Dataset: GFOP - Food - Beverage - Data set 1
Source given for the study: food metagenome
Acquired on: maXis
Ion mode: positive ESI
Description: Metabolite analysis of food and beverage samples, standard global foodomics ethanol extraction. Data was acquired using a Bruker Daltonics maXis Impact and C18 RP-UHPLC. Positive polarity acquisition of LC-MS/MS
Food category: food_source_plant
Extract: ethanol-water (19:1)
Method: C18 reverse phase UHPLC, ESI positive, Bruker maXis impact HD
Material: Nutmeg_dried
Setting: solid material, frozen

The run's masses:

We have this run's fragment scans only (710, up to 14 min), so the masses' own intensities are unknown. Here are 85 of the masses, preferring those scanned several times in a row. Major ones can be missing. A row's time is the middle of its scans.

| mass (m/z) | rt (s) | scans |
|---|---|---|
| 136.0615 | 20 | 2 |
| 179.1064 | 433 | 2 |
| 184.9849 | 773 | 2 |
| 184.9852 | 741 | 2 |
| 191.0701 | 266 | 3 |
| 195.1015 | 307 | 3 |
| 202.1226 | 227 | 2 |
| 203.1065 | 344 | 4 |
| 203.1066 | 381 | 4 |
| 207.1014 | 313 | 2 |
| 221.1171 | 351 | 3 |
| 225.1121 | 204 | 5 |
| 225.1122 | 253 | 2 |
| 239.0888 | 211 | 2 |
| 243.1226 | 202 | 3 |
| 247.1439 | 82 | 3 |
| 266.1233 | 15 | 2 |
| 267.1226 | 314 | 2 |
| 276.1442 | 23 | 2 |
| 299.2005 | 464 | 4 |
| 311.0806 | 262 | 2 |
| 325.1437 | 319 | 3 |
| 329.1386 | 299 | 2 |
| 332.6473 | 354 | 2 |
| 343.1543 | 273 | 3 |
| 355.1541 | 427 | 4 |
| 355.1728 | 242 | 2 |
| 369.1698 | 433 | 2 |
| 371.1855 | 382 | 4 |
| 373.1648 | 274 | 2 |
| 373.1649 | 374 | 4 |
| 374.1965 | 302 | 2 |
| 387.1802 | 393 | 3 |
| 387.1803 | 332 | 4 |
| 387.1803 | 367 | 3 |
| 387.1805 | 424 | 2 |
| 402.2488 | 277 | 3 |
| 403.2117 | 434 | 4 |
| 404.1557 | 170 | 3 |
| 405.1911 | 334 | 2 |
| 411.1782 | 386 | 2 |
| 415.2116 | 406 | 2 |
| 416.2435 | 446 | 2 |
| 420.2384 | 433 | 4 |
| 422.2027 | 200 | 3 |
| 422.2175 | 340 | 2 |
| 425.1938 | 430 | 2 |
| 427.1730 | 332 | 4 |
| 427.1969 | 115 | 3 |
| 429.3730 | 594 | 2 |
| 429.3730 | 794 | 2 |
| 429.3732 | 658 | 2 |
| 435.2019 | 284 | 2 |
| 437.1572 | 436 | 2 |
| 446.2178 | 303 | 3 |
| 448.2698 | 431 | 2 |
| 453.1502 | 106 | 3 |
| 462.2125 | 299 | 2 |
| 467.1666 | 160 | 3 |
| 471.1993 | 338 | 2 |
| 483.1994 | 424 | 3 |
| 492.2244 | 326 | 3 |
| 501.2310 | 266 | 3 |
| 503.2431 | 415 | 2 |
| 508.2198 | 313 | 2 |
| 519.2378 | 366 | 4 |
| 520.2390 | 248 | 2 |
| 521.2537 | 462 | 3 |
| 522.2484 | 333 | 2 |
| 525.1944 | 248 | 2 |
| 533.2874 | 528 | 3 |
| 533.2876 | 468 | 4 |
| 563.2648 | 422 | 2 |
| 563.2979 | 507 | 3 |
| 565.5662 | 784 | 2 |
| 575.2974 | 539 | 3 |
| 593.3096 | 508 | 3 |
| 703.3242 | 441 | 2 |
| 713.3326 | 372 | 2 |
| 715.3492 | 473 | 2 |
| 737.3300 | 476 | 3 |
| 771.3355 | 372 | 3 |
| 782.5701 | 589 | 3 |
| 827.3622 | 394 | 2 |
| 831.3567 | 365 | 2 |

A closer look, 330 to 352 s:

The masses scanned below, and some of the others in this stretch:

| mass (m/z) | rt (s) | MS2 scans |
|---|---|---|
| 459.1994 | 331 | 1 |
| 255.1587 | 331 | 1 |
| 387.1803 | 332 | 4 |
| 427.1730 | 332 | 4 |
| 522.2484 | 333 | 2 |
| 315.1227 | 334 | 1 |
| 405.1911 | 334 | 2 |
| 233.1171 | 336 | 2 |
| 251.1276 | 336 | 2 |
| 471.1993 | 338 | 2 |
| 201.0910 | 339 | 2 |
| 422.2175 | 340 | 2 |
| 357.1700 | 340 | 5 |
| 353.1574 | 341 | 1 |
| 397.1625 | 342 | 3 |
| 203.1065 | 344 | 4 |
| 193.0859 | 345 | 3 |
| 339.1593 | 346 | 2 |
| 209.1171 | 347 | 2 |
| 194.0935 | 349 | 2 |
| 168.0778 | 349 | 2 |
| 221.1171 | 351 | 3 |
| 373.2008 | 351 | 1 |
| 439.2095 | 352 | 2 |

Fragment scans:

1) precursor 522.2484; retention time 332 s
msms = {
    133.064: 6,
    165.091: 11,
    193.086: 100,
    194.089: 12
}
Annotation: Fragments: 193.086 C11H13O3+, 165.091 C10H13O2+, 133.064 C9H9O+. Ion C30H36NO7+, likely [M+NH4]+ of C30H32O7; structure open.
Ranked candidates for C30H32O7 [M+NH4]+:
  C=CCc1cc(OC)c(OC(C)C(OC(=O)C=Cc2ccccc2)c2ccc(O)c(OC)c2)c(OC)c1 (in silico) (0.17)
  none of these (0.83)

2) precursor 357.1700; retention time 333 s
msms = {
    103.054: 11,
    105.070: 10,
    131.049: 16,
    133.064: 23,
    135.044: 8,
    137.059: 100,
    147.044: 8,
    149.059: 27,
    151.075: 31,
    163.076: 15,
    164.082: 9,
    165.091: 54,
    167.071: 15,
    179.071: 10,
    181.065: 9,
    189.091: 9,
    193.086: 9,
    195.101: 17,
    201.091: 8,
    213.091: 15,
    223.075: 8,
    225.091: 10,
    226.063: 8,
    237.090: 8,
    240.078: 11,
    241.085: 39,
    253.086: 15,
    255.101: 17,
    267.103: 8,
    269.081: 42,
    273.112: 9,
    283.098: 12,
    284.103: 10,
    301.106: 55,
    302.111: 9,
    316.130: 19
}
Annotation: Ion formula C21H25O5+; adduct and structure open.

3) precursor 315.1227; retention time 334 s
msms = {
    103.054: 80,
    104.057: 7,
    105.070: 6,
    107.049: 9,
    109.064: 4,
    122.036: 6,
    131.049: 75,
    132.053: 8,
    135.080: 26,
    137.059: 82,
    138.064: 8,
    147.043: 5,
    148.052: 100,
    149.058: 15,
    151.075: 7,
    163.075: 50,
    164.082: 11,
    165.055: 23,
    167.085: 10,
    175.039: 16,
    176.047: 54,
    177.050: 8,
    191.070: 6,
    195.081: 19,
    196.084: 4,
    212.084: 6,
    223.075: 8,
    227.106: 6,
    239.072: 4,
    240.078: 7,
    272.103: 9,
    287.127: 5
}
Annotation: Ion C18H19O5+, likely [M+H]+ of C18H18O5; structure open.

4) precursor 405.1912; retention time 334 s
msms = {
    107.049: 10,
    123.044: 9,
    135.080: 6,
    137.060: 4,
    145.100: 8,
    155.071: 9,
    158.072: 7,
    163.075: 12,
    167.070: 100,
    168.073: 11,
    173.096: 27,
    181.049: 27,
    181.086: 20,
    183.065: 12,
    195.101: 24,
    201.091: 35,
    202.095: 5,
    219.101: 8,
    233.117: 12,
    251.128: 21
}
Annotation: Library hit: Fragransin B2; C22H28O7; [M+H]+; COc1cc(C2OC(c3cc(OC)c(O)c(OC)c3)C(C)C2C)cc(OC)c1O. Belongs to Lignans, neolignans and related compounds > Furanoid lignans.

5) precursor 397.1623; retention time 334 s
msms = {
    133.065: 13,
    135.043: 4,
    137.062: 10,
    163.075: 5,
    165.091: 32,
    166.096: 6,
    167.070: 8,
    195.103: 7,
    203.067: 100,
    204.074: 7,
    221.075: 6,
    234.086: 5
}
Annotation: Fragment formulas: 203.067 C10H12NaO3+, 167.070 C9H11O3+, 165.091 C10H13O2+, 163.075 C10H11O2+, 135.043 C8H7O2+, 133.065 C9H9O+. Ion C21H26NaO6+, likely [M+Na]+ of C21H26O6; structure open.
Ranked candidates for C21H26O6 [M+Na]+:
  Hexahydrocurcumin, COc1cc(CCC(=O)CC(O)CCc2ccc(O)c(OC)c2)ccc1O (0.13)
  none of these (0.87)

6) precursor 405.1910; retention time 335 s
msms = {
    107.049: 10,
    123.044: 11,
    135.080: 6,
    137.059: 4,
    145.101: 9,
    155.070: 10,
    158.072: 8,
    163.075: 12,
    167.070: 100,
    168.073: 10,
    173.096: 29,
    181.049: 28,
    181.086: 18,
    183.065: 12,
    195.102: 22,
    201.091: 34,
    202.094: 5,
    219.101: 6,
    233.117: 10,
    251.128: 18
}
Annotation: Neutral formula C22H28O7 ([M+H]+); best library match Fragransin B2, SMILES COc1cc(C2OC(c3cc(OC)c(O)c(OC)c3)C(C)C2C)cc(OC)c1O. Stereochemistry is not determined. Class: Lignans, neolignans and related compounds > Furanoid lignans.

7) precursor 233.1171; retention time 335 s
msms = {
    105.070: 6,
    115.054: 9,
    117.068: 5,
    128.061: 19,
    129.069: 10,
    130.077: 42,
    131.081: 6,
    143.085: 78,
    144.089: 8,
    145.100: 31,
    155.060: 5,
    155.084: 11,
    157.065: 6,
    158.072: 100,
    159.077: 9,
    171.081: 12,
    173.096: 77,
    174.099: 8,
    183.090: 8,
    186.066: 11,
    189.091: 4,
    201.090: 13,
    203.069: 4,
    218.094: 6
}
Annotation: Ion formula C14H17O3+; adduct and structure open.

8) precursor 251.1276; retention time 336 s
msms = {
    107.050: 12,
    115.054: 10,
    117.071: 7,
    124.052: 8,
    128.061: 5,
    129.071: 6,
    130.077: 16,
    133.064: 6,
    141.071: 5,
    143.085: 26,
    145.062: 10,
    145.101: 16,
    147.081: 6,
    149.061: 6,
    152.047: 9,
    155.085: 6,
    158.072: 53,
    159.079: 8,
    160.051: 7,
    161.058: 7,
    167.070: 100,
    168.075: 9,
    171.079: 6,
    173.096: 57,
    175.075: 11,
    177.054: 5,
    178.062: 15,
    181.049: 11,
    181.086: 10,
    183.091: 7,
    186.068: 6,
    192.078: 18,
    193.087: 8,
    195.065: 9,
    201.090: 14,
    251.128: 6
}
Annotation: Peaks explained: 173.096 C12H13O+, 167.070 C9H11O3+, 143.085 C11H11+. Ion formula C14H19O4+; adduct and structure open.
Ranked candidates:
  COc1cc(C2OC(O)C(C)C2C)cc(OC)c1O as [M+H-H2O]+ (in silico) (0.07)
  COc1cc(OC)c(C#CC(C)(C)O)c(C)c1O as [M+H]+ (0.03)
  none of these (0.90)

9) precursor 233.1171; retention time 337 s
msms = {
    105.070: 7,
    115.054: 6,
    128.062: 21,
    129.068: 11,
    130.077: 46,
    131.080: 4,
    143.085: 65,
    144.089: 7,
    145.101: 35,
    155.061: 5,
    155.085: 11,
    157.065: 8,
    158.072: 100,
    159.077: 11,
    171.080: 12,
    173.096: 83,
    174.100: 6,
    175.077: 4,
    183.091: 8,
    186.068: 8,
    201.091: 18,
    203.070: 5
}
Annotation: Ion formula C14H17O3+; adduct and structure open.

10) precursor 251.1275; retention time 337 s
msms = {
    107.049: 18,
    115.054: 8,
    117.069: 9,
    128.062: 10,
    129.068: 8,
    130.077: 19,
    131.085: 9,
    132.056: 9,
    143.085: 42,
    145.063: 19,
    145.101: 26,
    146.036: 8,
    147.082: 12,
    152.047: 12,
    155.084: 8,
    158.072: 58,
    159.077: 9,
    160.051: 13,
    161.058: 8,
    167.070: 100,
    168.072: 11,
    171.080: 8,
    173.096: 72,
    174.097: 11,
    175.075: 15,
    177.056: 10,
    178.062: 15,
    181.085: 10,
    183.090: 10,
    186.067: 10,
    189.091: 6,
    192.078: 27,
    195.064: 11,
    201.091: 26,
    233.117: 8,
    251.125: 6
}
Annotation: Fragments: 173.096 C12H13O+, 167.070 C9H11O3+, 145.101 C11H13+, 143.085 C11H11+. Ion formula C14H19O4+; adduct and structure open.

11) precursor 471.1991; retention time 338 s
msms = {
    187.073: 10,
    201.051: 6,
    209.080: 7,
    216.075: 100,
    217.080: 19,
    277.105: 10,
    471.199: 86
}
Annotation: Ion C24H32NaO8+, likely [M+Na]+ of C24H32O8; structure open.
Ranked candidates for C24H32O8 [M+Na]+:
  C=CCc1cc(OC)c(OC(CO)C(OC)c2cc(OC)c(OC)c(OC)c2)c(OC)c1 (in silico) (0.13)
  Isoasatone A, C=CCC12C=C(OC)C(=O)C(OC)(OC)C1C1C(C=CC)=CC2(OC)C(=O)C1(OC)OC (0.07)
  none of these (0.80)

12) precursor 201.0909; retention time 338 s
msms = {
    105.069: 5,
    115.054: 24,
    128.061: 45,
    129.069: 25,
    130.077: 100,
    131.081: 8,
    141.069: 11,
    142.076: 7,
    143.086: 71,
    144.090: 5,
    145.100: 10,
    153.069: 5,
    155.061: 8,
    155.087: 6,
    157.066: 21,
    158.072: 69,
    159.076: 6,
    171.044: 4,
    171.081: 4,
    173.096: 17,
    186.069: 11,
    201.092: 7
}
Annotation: Ion formula C13H13O2+; adduct and structure open.

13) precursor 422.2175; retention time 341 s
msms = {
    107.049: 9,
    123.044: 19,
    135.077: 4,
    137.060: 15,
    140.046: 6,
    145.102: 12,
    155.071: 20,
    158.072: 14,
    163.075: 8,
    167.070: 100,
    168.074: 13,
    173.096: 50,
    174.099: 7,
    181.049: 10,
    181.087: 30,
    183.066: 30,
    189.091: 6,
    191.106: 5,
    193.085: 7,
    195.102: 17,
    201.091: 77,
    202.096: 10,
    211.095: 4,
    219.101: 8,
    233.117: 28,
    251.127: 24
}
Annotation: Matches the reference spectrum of Fragransin B2. Formula C22H28O7, ion [M+NH4]+, structure c1c(C2OC(c3cc(OC)c(O)c(OC)c3)C(C)C2C)cc(OC)c(O)c1OC. A positional isomer or stereoisomer could give the same spectrum. (Lignans, neolignans and related compounds > Furanoid lignans)

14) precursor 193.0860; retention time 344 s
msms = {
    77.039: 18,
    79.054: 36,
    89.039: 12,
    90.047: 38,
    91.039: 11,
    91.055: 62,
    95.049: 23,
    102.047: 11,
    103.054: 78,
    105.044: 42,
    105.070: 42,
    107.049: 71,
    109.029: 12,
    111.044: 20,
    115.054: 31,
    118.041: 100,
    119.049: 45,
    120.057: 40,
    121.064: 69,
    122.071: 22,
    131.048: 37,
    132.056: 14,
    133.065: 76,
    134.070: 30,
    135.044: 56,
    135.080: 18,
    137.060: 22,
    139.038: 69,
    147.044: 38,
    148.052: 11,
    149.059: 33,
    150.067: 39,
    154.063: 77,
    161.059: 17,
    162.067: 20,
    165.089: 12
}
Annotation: Losses from the precursor: CH4O to 161.059, C2H6O to 147.044, C2H4O2 to 133.065. Fragment formulas: 133.065 C9H9O+, 103.054 C8H7+. Ion C11H13O3+, likely [M+H]+ of C11H12O3; structure open.
Ranked candidates for C11H12O3 [M+H]+:
  2,6-dimethoxy-4-prop-2-ynylphenol, C#CCc1cc(OC)c(O)c(OC)c1 (0.45)
  1,3-dimethoxy-2-prop-2-ynoxybenzene, C#CCOc1c(OC)cccc1OC (0.07)
  none of these (0.48)

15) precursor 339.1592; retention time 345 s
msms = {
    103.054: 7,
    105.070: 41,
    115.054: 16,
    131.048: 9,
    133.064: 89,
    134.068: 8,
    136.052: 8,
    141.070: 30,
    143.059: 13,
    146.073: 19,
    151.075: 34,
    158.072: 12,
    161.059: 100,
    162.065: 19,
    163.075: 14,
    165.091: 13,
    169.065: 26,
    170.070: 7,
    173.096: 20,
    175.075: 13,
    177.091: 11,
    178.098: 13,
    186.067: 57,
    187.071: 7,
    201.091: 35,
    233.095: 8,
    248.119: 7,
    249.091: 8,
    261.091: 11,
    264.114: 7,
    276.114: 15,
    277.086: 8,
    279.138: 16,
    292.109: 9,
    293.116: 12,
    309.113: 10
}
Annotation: Ion formula C21H23O4+; adduct and structure open.

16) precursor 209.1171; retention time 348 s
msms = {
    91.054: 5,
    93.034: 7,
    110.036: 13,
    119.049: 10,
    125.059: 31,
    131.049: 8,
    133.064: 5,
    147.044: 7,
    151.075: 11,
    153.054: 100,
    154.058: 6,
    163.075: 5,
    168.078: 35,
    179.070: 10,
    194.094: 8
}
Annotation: Peaks explained: 153.054 C8H9O3+, 151.075 C9H11O2+, 125.059 C7H9O2+, 119.049 C8H7O+. Ion C12H17O3+, likely [M+H]+ of C12H16O3; structure open. Likely class: Phenol ethers.
Ranked candidates for C12H16O3 [M+H]+:
  Elemicin, C=CCc1cc(OC)c(OC)c(OC)c1 (0.55)
  gamma-Asarone, C=CCc1cc(OC)c(OC)cc1OC (0.20)
  none of these (0.25)

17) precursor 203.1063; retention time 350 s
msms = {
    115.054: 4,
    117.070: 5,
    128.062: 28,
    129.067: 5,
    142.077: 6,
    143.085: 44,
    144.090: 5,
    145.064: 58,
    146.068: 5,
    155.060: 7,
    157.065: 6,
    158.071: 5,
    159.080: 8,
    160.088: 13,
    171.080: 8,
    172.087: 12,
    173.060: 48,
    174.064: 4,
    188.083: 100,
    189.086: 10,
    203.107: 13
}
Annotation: Ion formula C13H15O2+; adduct and structure open. Likely class: Naphthalenes.

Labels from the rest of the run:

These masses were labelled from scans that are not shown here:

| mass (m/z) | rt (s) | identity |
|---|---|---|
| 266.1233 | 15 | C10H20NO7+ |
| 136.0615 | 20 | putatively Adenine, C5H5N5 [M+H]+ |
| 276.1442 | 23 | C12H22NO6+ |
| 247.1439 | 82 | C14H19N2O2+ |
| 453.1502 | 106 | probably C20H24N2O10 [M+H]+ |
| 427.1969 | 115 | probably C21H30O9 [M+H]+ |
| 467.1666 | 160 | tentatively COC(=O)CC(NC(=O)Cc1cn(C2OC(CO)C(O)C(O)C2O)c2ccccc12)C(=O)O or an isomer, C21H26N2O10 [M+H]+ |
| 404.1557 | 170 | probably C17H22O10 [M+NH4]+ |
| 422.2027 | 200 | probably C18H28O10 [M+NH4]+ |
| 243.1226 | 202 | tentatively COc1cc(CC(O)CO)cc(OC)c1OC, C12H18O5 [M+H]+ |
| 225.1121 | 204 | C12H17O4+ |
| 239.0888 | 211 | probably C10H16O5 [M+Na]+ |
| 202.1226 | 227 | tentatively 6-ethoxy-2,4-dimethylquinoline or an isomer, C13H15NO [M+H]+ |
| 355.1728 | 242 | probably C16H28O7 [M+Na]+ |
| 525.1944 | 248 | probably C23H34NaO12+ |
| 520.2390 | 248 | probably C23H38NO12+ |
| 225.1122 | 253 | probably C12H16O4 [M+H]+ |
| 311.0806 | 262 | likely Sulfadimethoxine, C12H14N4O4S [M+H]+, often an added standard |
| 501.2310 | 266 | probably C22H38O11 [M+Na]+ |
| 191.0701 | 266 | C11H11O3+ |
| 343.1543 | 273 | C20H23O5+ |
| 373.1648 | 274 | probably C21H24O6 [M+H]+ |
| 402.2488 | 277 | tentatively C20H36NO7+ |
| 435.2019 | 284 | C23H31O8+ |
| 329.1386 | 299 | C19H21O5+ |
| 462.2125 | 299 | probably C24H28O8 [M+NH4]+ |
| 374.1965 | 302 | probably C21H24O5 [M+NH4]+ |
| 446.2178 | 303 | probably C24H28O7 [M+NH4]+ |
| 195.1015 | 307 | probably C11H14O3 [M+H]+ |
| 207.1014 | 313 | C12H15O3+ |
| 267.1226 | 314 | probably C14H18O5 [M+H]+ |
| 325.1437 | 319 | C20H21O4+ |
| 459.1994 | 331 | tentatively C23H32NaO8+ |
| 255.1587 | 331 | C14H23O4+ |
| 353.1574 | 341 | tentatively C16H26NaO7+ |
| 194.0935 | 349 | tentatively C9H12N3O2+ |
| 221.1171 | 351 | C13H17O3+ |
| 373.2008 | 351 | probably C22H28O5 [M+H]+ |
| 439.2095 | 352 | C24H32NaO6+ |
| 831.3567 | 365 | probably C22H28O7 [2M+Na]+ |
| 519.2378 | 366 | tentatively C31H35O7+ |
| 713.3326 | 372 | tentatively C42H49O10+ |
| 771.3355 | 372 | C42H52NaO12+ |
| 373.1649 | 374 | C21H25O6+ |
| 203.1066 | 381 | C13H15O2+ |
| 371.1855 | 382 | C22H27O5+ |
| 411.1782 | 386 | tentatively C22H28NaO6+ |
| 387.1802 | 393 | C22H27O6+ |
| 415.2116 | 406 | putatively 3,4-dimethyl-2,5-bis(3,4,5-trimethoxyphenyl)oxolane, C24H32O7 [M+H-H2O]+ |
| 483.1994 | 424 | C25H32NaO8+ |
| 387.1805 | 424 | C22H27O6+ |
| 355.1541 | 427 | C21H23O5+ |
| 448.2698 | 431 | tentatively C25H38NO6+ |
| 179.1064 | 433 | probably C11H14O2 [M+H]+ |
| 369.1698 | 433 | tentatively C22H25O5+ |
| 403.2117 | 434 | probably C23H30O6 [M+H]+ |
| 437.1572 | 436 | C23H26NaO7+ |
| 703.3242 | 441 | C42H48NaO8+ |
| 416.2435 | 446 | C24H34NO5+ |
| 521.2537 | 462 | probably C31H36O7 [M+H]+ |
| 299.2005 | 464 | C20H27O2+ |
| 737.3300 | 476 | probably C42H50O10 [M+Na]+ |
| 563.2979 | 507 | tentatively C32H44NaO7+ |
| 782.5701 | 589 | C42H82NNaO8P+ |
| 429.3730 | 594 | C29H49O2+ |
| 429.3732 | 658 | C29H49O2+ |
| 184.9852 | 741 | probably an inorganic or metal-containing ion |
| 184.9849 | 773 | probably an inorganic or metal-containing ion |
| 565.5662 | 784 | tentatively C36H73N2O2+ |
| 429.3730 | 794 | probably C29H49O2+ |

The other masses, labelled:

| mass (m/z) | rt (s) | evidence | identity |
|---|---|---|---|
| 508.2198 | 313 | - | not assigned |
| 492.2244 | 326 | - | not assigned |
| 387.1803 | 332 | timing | probably [M+H-H2O]+ of the molecule that gives 405.1911 (putatively Fragransin B2) |
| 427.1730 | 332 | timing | probably [M+Na]+ of the molecule that gives 405.1911 (putatively Fragransin B2) |
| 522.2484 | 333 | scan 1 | probably C30H32O7 [M+NH4]+ |
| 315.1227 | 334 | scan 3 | probably C18H18O5 [M+H]+ |
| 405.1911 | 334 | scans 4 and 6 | putatively Fragransin B2, C22H28O7 [M+H]+ |
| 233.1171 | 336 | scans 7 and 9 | C14H17O3+ |
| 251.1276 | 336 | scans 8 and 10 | C14H19O4+ |
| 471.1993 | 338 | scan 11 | probably C24H32O8 [M+Na]+ |
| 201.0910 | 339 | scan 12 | C13H13O2+ |
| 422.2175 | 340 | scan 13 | putatively Fragransin B2, C22H28O7 [M+NH4]+ |
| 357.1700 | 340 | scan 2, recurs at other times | C21H25O5+ (perhaps background, or a peak's tail) |
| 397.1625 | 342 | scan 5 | probably C21H26O6 [M+Na]+ |
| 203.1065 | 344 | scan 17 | C13H15O2+ |
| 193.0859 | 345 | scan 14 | probably C11H12O3 [M+H]+ |
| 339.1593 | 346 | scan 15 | C21H23O4+ |
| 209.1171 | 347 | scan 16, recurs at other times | probably C12H16O3 [M+H]+ (perhaps background, or a peak's tail) |
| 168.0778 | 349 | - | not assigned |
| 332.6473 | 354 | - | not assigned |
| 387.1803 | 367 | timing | probably [M+H-H2O]+ of the molecule that gives 831.3567 (C22H28O7) |
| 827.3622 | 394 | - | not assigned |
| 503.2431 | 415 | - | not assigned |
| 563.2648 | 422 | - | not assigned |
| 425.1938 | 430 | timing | probably [M+Na]+ of the molecule that gives 403.2117 (C23H30O6) |
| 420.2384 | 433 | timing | probably [M+NH4]+ of the molecule that gives 403.2117 (C23H30O6) |
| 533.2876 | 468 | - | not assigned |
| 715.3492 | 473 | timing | probably [M+H]+ of the molecule that gives 737.3300 (C42H50O10) |
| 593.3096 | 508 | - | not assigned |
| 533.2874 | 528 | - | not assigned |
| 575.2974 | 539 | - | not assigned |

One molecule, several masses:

- At 334 s, 3 masses probably come from one molecule, putatively Fragransin B2 (C22H28O7): 405.1911 [M+H]+, 427.1730 [M+Na]+ and 387.1803 [M+H-H2O]+.
- At 365 s, 2 masses probably come from one molecule, C22H28O7: 831.3567 [2M+Na]+ and 387.1803 [M+H-H2O]+.
- At 434 s, 3 masses probably come from one molecule, C23H30O6: 403.2117 [M+H]+, 425.1938 [M+Na]+ and 420.2384 [M+NH4]+.
- At 476 s, 2 masses probably come from one molecule, C42H50O10: 737.3300 [M+Na]+ and 715.3492 [M+H]+.